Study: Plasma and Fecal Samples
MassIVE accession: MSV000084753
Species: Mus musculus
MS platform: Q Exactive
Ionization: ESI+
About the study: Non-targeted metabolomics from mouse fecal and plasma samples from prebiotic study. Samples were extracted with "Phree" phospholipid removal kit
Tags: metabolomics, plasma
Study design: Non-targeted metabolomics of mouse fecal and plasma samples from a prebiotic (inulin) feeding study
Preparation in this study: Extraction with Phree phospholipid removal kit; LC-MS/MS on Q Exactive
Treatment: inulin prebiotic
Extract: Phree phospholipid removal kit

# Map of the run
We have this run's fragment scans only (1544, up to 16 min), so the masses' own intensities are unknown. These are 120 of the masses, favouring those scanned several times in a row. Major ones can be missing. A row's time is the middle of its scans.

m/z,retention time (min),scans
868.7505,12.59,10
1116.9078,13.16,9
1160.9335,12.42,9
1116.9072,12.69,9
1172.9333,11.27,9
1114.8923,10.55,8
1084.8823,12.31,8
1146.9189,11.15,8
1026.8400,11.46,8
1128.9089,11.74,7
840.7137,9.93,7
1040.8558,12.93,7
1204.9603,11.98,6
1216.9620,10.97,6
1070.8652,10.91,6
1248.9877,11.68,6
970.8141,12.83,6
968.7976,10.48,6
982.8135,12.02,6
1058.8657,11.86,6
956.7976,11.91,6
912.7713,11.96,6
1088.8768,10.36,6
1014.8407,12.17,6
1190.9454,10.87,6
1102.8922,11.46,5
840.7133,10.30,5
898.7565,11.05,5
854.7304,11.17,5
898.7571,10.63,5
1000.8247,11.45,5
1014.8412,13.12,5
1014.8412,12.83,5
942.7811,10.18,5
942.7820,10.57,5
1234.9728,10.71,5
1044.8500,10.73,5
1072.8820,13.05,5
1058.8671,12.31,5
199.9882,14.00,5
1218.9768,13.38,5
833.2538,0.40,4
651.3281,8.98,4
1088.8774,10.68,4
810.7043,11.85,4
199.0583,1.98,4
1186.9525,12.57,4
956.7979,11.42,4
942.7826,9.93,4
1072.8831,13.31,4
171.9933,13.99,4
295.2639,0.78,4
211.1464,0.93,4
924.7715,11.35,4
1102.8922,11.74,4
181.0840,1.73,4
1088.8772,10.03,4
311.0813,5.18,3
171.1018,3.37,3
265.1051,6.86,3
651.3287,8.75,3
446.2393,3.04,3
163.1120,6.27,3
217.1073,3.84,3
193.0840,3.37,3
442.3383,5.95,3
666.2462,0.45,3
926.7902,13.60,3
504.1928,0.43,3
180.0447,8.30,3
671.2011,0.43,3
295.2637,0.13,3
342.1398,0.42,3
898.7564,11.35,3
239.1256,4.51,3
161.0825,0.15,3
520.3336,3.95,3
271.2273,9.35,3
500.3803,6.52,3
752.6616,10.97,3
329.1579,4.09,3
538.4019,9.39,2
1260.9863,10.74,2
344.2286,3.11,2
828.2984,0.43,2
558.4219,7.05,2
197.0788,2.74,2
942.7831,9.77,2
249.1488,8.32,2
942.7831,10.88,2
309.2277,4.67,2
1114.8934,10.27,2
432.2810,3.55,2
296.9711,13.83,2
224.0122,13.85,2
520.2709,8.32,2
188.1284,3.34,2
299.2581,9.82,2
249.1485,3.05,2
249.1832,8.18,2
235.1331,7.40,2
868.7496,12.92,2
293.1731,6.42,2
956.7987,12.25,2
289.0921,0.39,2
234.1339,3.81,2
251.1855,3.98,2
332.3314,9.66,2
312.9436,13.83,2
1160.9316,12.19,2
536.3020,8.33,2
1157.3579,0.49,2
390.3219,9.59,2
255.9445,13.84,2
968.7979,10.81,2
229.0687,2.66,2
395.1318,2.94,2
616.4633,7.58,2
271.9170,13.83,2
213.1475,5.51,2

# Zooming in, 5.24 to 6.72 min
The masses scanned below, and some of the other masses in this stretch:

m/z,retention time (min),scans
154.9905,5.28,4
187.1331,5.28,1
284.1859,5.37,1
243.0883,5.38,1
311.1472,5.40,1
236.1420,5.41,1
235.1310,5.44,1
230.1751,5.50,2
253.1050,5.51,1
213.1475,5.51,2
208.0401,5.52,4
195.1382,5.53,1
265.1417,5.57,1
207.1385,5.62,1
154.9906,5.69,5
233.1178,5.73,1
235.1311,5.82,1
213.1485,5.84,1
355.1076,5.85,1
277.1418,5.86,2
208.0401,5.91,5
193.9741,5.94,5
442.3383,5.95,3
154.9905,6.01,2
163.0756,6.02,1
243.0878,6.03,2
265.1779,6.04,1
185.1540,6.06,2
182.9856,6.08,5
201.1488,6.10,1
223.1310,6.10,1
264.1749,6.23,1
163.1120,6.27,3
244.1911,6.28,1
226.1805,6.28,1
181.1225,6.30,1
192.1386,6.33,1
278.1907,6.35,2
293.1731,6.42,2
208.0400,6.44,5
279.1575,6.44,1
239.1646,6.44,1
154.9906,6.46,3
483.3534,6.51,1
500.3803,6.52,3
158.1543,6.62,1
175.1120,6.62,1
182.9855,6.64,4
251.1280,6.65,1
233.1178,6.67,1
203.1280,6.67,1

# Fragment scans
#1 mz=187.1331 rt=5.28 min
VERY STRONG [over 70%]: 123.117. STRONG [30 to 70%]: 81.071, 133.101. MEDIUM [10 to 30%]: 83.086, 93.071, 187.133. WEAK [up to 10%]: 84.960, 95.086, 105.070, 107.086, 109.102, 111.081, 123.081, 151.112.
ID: Likely formula C10H18O3 ([M+H]+, ion C10H19O3+).
Assigned peaks:
- 81.071 C6H9+
- 83.086 C6H11+
- 93.071 C7H9+
- 95.086 C7H11+ (loss of C3H8O3)
- 105.070 C8H9+
- 107.086 C8H11+
- 109.102 C8H13+ (loss of C2H6O3)
- 111.081 C7H11O+ (loss of C3H8O2)
- 123.081 C8H11O+
- 123.117 C9H15+ (loss of CH2O2 + H2O)
- 133.101 C10H13+ (loss of 3 H2O)
- 151.112 C10H15O+ (loss of 2 H2O)
- 187.133 precursor

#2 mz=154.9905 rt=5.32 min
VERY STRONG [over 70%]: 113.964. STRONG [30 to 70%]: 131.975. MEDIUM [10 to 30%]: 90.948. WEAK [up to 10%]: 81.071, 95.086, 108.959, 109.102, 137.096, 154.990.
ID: Likely iron adduct ion: FeC4H7N2O+.

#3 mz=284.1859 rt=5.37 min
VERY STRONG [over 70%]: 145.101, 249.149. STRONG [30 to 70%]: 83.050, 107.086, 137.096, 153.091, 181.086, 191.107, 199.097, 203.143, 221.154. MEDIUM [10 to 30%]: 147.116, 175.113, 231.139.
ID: Composition C15H26NO4+; not identified further.
Assigned peaks:
- 83.050 C5H7O+
- 107.086 C8H11+
- 137.096 C9H13O+
- 145.101 C11H13+
- 147.116 C11H15+
- 153.091 C9H13O2+
- 175.113 C12H15O+
- 181.086 C10H13O3+
- 191.107 C12H15O2+
- 199.097 C10H15O4+ (loss of C5H11N)
- 203.143 C14H19O+
- 221.154 C14H21O2+ (loss of CH5NO2)
- 231.139 C15H19O2+ (loss of 2 H2O + NH3)
- 249.149 C15H21O3+ (loss of H2O + NH3)

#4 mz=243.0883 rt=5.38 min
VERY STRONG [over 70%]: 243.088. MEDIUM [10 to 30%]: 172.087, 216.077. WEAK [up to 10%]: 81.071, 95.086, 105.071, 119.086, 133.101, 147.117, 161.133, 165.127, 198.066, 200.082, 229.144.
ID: Tentatively lumichrome, Cc1cc2nc3[nH]c(=O)[nH]c(=O)c3nc2cc1C (C12H10N4O2, [M+H]+). Likely class: Pteridines and derivatives.
Assigned peaks:
- 105.071 C8H9+
- 119.086 C9H11+
- 172.087 C10H10N3+ (loss of C2HNO2)
- 198.066 C11H8N3O+ (loss of CH3NO)
- 200.082 C11H10N3O+ (loss of HNCO)
- 216.077 C11H10N3O2+ (loss of HCN)
- 243.088 precursor
Structure candidates for C12H10N4O2 [M+H]+, most likely first:
- lumichrome, Cc1cc2nc3[nH]c(=O)[nH]c(=O)c3nc2cc1C (0.55)
- 8,9-dimethyl-1H-pyrimido[5,4-c]cinnoline-2,4-dione, Cc1cc2nnc3c(=O)[nH]c(=O)[nH]c3c2cc1C (0.03)
- not listed (0.42)

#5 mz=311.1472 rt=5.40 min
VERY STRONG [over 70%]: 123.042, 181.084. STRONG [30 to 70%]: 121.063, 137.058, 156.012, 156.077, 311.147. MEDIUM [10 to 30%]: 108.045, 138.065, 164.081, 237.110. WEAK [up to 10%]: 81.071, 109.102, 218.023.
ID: Tentative composition C14H24NaO6+. This spectrum alone may not be enough to confirm it.
Assigned peaks:
- 81.071 C6H9+
- 109.102 C8H13+
- 121.063 C6H10NaO+
- 123.042 C5H8NaO2+
- 137.058 C6H10NaO2+
- 181.084 C8H14NaO3+
- 237.110 C11H18NaO4+ (loss of C3H6O2)
- 311.147 precursor

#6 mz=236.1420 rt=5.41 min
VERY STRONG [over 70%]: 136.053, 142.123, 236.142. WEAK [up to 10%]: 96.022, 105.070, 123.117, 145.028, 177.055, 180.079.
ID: Fragments with one fitting formula: 142.123 C8H16NO+.

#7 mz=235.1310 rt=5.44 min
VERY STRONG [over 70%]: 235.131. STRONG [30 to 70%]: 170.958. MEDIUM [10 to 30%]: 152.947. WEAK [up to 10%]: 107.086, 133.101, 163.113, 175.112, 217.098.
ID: Composition C12H20NaO3+; not identified further. This ion alone may not settle the call.

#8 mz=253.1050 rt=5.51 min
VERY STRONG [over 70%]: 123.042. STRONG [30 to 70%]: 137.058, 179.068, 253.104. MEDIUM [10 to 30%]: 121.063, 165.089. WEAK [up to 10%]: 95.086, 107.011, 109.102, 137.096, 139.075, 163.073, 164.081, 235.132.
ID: Tentative composition C11H18NaO5+.
Assigned peaks:
- 95.086 C7H11+
- 107.011 C4H4NaO2+
- 109.102 C8H13+
- 121.063 C6H10NaO+
- 123.042 C5H8NaO2+
- 137.058 C6H10NaO2+
- 163.073 C8H12NaO2+ (loss of C3H6O3)
- 165.089 C8H14NaO2+ (loss of C3H4O3)
- 179.068 C8H12NaO3+ (loss of C3H6O2)
- 253.104 precursor

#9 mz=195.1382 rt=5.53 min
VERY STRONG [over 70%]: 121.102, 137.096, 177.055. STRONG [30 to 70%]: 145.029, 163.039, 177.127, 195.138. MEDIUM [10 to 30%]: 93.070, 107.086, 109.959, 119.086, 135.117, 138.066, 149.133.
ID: Composition C12H19O2+; not identified further. This scan alone may not settle the call.
Assigned peaks:
- 93.070 C7H9+
- 107.086 C8H11+ (loss of C4H8O2)
- 119.086 C9H11+ (loss of C3H8O2)
- 121.102 C9H13+ (loss of C3H6O2)
- 135.117 C10H15+ (loss of C2H4O2)
- 137.096 C9H13O+ (loss of C3H6O)
- 149.133 C11H17+ (loss of CH2O2)
- 177.127 C12H17O+ (loss of H2O)
- 195.138 precursor

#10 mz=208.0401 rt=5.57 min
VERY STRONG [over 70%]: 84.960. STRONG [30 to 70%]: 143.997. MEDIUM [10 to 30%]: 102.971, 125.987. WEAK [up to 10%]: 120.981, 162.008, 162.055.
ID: Likely calcium adduct ion: CaC7H10N3O2+.

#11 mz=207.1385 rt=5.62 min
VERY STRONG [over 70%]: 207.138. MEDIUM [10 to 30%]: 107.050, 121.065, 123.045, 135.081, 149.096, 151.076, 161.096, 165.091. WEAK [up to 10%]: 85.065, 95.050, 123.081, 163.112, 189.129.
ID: Composition C13H19O2+; not identified further.
Assigned peaks:
- 85.065 C5H9O+
- 95.050 C6H7O+
- 107.050 C7H7O+
- 121.065 C8H9O+ (loss of C5H10O)
- 123.045 C7H7O2+ (loss of C6H12)
- 123.081 C8H11O+ (loss of C5H8O)
- 135.081 C9H11O+ (loss of C4H8O)
- 149.096 C10H13O+ (loss of C3H6O)
- 151.076 C9H11O2+ (loss of C4H8)
- 161.096 C11H13O+ (loss of C2H6O)
- 163.112 C11H15O+ (loss of C2H4O)
- 165.091 C10H13O2+ (loss of C3H6)
- 189.129 C13H17O+ (loss of H2O)
- 207.138 precursor

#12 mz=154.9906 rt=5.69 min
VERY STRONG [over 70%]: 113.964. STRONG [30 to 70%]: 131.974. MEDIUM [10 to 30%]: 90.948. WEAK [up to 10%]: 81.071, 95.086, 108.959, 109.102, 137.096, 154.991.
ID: Likely iron adduct ion: FeC4H7N2O+.

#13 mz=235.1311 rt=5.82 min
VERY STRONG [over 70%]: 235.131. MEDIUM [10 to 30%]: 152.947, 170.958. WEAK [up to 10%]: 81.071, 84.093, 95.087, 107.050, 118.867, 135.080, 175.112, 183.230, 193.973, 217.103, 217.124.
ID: Composition C12H20NaO3+; not identified further. This ion alone may not settle the call.

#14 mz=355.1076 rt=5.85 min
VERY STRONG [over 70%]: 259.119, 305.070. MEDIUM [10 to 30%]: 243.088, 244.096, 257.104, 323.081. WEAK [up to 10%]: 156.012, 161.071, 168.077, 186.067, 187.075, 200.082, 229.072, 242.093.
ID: Likely formula C14H18N4O5S ([M+H]+, ion C14H19N4O5S+).
Assigned peaks:
- 186.067 C10H8N3O+
- 200.082 C11H10N3O+
- 229.072 C11H9N4O2+
- 242.093 C13H12N3O2+
- 243.088 C12H11N4O2+
- 244.096 C12H12N4O2+•
- 257.104 C13H13N4O2+
- 259.119 C13H15N4O2+ (loss of CH4O3S)
- 305.070 C13H13N4O3S+
- 323.081 C13H15N4O4S+ (loss of CH4O)

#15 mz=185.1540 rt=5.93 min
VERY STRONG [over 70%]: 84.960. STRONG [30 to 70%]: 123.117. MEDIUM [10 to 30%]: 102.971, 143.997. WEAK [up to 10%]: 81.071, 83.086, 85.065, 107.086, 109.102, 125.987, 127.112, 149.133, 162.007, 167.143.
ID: Likely formula C11H20O2 ([M+H]+, ion C11H21O2+). Some main peaks are unassigned, so the spectrum may be mixed.

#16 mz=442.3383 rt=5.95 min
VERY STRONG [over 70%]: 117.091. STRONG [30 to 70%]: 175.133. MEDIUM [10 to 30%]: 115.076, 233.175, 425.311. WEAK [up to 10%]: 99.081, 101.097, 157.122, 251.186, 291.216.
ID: Likely PPG (7), CC(O)COC(C)COC(C)COC(C)COC(C)COC(C)COC(C)CO (C21H44O8, [M+NH4]+). Likely class: Organooxygen compounds.
Assigned peaks:
- 99.081 C6H11O+
- 115.076 C6H11O2+
- 117.091 C6H13O2+
- 175.133 C9H19O3+
- 233.175 C12H25O4+
- 425.311 C21H45O8+ (loss of NH3)
Structure candidates for C21H44O8 [M+NH4]+, most likely first:
- PPG (7), CC(O)COC(C)COC(C)COC(C)COC(C)COC(C)COC(C)CO (0.76)
- CC(O)COCC(C)OCC(C)OCC(C)OCC(C)OCC(C)OCC(C)O (0.04)
- not listed (0.20)

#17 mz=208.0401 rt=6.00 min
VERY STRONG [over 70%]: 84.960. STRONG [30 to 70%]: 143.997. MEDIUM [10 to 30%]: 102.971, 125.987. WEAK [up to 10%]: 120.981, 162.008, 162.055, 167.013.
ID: Likely calcium adduct ion: CaC7H10N3O2+.

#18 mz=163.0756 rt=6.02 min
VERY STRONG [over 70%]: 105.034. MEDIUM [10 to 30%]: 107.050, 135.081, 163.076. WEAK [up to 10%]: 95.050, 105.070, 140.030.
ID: Composition C10H11O2+; not identified further.
Assigned peaks:
- 105.034 C7H5O+ (loss of C3H6O)
- 107.050 C7H7O+ (loss of C3H4O)
- 135.081 C9H11O+ (loss of CO)
- 163.076 precursor

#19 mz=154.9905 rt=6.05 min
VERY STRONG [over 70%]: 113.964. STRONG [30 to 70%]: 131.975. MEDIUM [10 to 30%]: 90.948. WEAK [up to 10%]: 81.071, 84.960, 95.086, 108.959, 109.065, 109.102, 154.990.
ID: Likely iron adduct ion: FeC4H7N2O+.

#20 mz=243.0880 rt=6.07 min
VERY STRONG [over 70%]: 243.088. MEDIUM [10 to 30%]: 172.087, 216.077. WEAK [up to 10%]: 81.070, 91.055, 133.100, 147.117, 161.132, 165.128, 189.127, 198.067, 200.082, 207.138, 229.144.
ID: Tentatively lumichrome, Cc1cc2nc3[nH]c(=O)[nH]c(=O)c3nc2cc1C (C12H10N4O2, [M+H]+). Likely class: Pteridines and derivatives.
Assigned peaks:
- 91.055 C7H7+
- 172.087 C10H10N3+ (loss of C2HNO2)
- 198.067 C11H8N3O+ (loss of CH3NO)
- 200.082 C11H10N3O+ (loss of HNCO)
- 216.077 C11H10N3O2+ (loss of HCN)
- 243.088 precursor
Structure candidates for C12H10N4O2 [M+H]+, most likely first:
- lumichrome, Cc1cc2nc3[nH]c(=O)[nH]c(=O)c3nc2cc1C (0.54)
- 8,9-dimethyl-1H-pyrimido[5,4-c]cinnoline-2,4-dione, Cc1cc2nnc3c(=O)[nH]c(=O)[nH]c3c2cc1C (0.03)
- not listed (0.43)

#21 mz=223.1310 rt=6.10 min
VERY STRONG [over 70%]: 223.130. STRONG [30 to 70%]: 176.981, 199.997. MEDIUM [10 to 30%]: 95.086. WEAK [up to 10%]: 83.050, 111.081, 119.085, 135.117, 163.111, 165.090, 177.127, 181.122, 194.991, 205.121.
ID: Composition C11H20NaO3+; not identified further. This ion alone may not settle the call.

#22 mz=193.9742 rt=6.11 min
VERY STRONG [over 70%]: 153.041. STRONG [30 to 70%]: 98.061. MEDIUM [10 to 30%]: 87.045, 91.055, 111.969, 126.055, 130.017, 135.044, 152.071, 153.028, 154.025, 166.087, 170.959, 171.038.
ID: Not annotated.

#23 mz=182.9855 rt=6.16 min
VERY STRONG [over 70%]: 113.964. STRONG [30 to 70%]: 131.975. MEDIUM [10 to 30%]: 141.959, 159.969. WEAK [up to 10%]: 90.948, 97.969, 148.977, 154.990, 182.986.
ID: Reads as inorganic or metal-containing ion.

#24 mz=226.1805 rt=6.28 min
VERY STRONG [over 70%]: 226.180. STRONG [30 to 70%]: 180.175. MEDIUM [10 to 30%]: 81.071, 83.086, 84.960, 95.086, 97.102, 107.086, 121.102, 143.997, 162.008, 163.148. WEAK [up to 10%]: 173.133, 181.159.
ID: Tentative composition C13H24NO2+.
Assigned peaks:
- 81.071 C6H9+
- 83.086 C6H11+
- 95.086 C7H11+
- 97.102 C7H13+
- 107.086 C8H11+
- 121.102 C9H13+
- 163.148 C12H19+ (loss of CH5NO2)
- 173.133 C13H17+ (loss of 2 H2O + NH3)
- 180.175 C12H22N+ (loss of CH2O2)
- 181.159 C12H21O+ (loss of CH3NO)
- 226.180 precursor

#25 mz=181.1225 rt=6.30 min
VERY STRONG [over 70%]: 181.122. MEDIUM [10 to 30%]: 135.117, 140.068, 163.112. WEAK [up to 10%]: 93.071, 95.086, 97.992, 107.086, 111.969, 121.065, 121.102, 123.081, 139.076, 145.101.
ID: Likely Dihydroactinidiolide, CC1(C)CCCC2(C)OC(=O)C=C12 (C11H16O2, [M+H]+). Likely class: Benzofurans.
Assigned peaks:
- 93.071 C7H9+ (loss of C4H8O2)
- 95.086 C7H11+ (loss of C4H6O2)
- 107.086 C8H11+ (loss of C3H6O2)
- 121.065 C8H9O+ (loss of C3H8O)
- 121.102 C9H13+ (loss of C2H4O2)
- 123.081 C8H11O+ (loss of C3H6O)
- 135.117 C10H15+ (loss of CH2O2)
- 139.076 C8H11O2+ (loss of C3H6)
- 145.101 C11H13+ (loss of 2 H2O)
- 163.112 C11H15O+ (loss of H2O)
- 181.122 precursor
Structure candidates for C11H16O2 [M+H]+, most likely first:
- Dihydroactinidiolide, CC1(C)CCCC2(C)OC(=O)C=C12 (0.80)
- not listed (0.20)

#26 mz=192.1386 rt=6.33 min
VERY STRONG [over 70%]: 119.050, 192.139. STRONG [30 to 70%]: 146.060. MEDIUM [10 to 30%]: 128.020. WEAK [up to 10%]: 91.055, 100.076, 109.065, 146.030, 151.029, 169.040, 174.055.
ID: Composition C12H18NO+; not identified further. Likely class: Benzene and substituted derivatives.
Assigned peaks:
- 100.076 C5H10NO+ (loss of C7H8)
- 119.050 C8H7O+ (loss of C4H11N)
- 192.139 precursor

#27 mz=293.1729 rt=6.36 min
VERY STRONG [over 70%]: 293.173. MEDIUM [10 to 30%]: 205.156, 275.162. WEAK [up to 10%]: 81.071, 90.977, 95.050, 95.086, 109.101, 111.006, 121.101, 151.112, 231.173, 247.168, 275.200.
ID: Likely formula C15H26O4 ([M+Na]+, ion C15H26NaO4+).
Assigned peaks:
- 81.071 C6H9+
- 95.050 C6H7O+
- 95.086 C7H11+
- 109.101 C8H13+
- 111.006 C3H4NaO3+
- 121.101 C9H13+
- 151.112 C10H15O+
- 205.156 C12H22NaO+ (loss of C3H4O3)
- 231.173 C14H24NaO+ (loss of CH2O3)
- 247.168 C14H24NaO2+ (loss of CH2O2)
- 275.162 C15H24NaO3+ (loss of H2O)
- 293.173 precursor

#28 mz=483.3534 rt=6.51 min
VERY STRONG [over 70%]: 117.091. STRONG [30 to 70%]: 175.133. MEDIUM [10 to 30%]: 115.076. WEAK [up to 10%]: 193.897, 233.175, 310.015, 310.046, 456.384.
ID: Tentatively PPG (8), CC(O)COC(C)COC(C)COC(C)COC(C)COC(C)COC(C)COC(C)CO (C24H50O9, [M+H]+).
Assigned peaks:
- 115.076 C6H11O2+
- 117.091 C6H13O2+
- 175.133 C9H19O3+
- 233.175 C12H25O4+
Structure candidates for C24H50O9 [M+H]+, most likely first:
- PPG (8), CC(O)COC(C)COC(C)COC(C)COC(C)COC(C)COC(C)COC(C)CO (0.61)
- CC(O)COC(C)COC(C)COC(C)COCC(C)OCC(C)OCC(C)OCC(C)O (0.06)
- OCCCOCCCOCCCOCCCOCCCOCCCOCCCOCCCO (0.06)
- not listed (0.27)

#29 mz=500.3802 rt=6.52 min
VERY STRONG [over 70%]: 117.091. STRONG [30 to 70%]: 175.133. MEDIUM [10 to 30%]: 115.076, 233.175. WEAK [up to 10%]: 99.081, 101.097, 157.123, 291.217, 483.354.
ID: Appears at about the same time as scan 28, and together they fit one molecule, C24H50O9, as [M+H]+ there and [M+NH4]+ here. Likely PPG (8), CC(O)COC(C)COC(C)COC(C)COC(C)COC(C)COC(C)COC(C)CO (C24H50O9, [M+NH4]+). Likely class: Organooxygen compounds.
Assigned peaks:
- 99.081 C6H11O+
- 101.097 C6H13O+
- 115.076 C6H11O2+
- 117.091 C6H13O2+
- 175.133 C9H19O3+
- 233.175 C12H25O4+
- 483.354 C24H51O9+ (loss of NH3)
Structure candidates for C24H50O9 [M+NH4]+, most likely first:
- PPG (8), CC(O)COC(C)COC(C)COC(C)COC(C)COC(C)COC(C)COC(C)CO (0.77)
- OCCCOCCCOCCCOCCCOCCCOCCCOCCCOCCCO (0.05)
- CC(O)COC(C)COC(C)COC(C)COCC(C)OCC(C)OCC(C)OCC(C)O (0.04)
- not listed (0.14)

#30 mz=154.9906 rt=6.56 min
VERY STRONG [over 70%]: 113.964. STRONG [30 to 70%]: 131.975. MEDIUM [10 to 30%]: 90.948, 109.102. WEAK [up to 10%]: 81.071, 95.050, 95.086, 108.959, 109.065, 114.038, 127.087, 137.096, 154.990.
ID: Likely iron adduct ion: FeC4H7N2O+.

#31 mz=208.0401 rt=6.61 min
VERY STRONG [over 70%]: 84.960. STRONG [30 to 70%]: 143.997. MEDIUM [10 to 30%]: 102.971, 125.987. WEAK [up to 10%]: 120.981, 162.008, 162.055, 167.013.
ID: Likely calcium adduct ion: CaC7H10N3O2+.

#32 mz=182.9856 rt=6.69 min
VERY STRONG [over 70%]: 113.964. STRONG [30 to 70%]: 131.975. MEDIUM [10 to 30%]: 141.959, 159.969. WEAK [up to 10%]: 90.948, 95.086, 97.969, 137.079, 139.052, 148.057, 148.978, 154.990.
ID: Reads as inorganic or metal-containing ion.

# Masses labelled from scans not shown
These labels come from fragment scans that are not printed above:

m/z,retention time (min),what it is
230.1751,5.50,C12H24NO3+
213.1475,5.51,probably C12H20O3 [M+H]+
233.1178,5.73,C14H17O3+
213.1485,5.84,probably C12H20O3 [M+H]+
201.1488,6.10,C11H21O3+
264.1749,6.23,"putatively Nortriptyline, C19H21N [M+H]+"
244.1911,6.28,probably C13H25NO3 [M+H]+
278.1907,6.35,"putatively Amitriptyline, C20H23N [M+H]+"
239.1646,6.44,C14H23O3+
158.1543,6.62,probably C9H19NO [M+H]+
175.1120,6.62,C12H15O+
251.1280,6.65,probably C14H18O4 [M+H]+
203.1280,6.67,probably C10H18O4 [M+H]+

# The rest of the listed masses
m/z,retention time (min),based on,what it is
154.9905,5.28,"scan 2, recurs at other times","probably an iron adduct ion (perhaps background, or a peak's tail)"
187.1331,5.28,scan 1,probably C10H18O3 [M+H]+
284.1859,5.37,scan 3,C15H26NO4+
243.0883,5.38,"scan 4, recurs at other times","tentatively lumichrome, C12H10N4O2 [M+H]+ (perhaps background, or a peak's tail)"
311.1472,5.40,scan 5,tentatively C14H24NaO6+
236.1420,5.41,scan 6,not assigned
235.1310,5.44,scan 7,probably C12H20NaO3+
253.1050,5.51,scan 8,tentatively C11H18NaO5+
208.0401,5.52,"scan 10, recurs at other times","probably a calcium adduct ion (perhaps background, or a peak's tail)"
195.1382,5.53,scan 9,probably C12H19O2+
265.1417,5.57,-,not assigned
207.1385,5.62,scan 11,C13H19O2+
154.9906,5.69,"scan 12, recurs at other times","probably an iron adduct ion (perhaps background, or a peak's tail)"
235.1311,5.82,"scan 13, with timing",probably [M+Na]+ of the molecule that gives 213.1485 (C12H20O3)
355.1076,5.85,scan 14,probably C14H18N4O5S [M+H]+
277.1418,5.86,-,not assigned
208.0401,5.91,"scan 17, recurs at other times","probably a calcium adduct ion (perhaps background, or a peak's tail)"
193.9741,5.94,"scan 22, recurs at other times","not assigned (perhaps background, or a peak's tail)"
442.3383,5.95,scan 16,"likely PPG (7), C21H44O8 [M+NH4]+, usually a lab contaminant"
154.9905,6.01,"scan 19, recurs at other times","probably an iron adduct ion (perhaps background, or a peak's tail)"
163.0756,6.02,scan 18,C10H11O2+
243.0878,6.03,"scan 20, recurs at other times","tentatively lumichrome, C12H10N4O2 [M+H]+ (perhaps background, or a peak's tail)"
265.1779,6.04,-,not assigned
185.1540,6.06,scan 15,probably C11H20O2 [M+H]+ (the spectrum may be mixed)
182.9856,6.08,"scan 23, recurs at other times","probably an inorganic or metal-containing ion (perhaps background, or a peak's tail)"
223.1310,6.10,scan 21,probably C11H20NaO3+
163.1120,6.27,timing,probably [M+H-H2O]+ of the molecule that gives 181.1225 (likely Dihydroactinidiolide)
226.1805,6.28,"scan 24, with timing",probably [M+H-H2O]+ of the molecule that gives 244.1911 (C13H25NO3)
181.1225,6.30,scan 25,"likely Dihydroactinidiolide, C11H16O2 [M+H]+"
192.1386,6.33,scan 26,C12H18NO+
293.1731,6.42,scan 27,probably C15H26O4 [M+Na]+
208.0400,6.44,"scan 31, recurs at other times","probably a calcium adduct ion (perhaps background, or a peak's tail)"
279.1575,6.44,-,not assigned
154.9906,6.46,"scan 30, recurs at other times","probably an iron adduct ion (perhaps background, or a peak's tail)"
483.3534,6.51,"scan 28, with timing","probably [M+H]+ of the molecule that gives 500.3803 (likely PPG (8)), usually a lab contaminant"
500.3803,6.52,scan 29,"likely PPG (8), C24H50O9 [M+NH4]+, usually a lab contaminant"
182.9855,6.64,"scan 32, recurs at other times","probably an inorganic or metal-containing ion (perhaps background, or a peak's tail)"
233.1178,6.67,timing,probably [M+H-H2O]+ of the molecule that gives 251.1280 (C14H18O4)

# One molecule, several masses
- At 5.84 min, 2 masses probably come from one molecule, C12H20O3: 213.1485 [M+H]+ and 235.1311 [M+Na]+.
- At 6.28 min, 2 masses probably come from one molecule, C13H25NO3: 244.1911 [M+H]+ and 226.1805 [M+H-H2O]+.
- At 6.30 min, 2 masses probably come from one molecule, likely Dihydroactinidiolide (C11H16O2): 181.1225 [M+H]+ and 163.1120 [M+H-H2O]+.
- At 6.52 min, 2 masses probably come from one molecule, likely PPG (8) (C24H50O9), usually a lab contaminant: 500.3803 [M+NH4]+ and 483.3534 [M+H]+.
- At 6.65 min, 2 masses probably come from one molecule, C14H18O4: 251.1280 [M+H]+ and 233.1178 [M+H-H2O]+.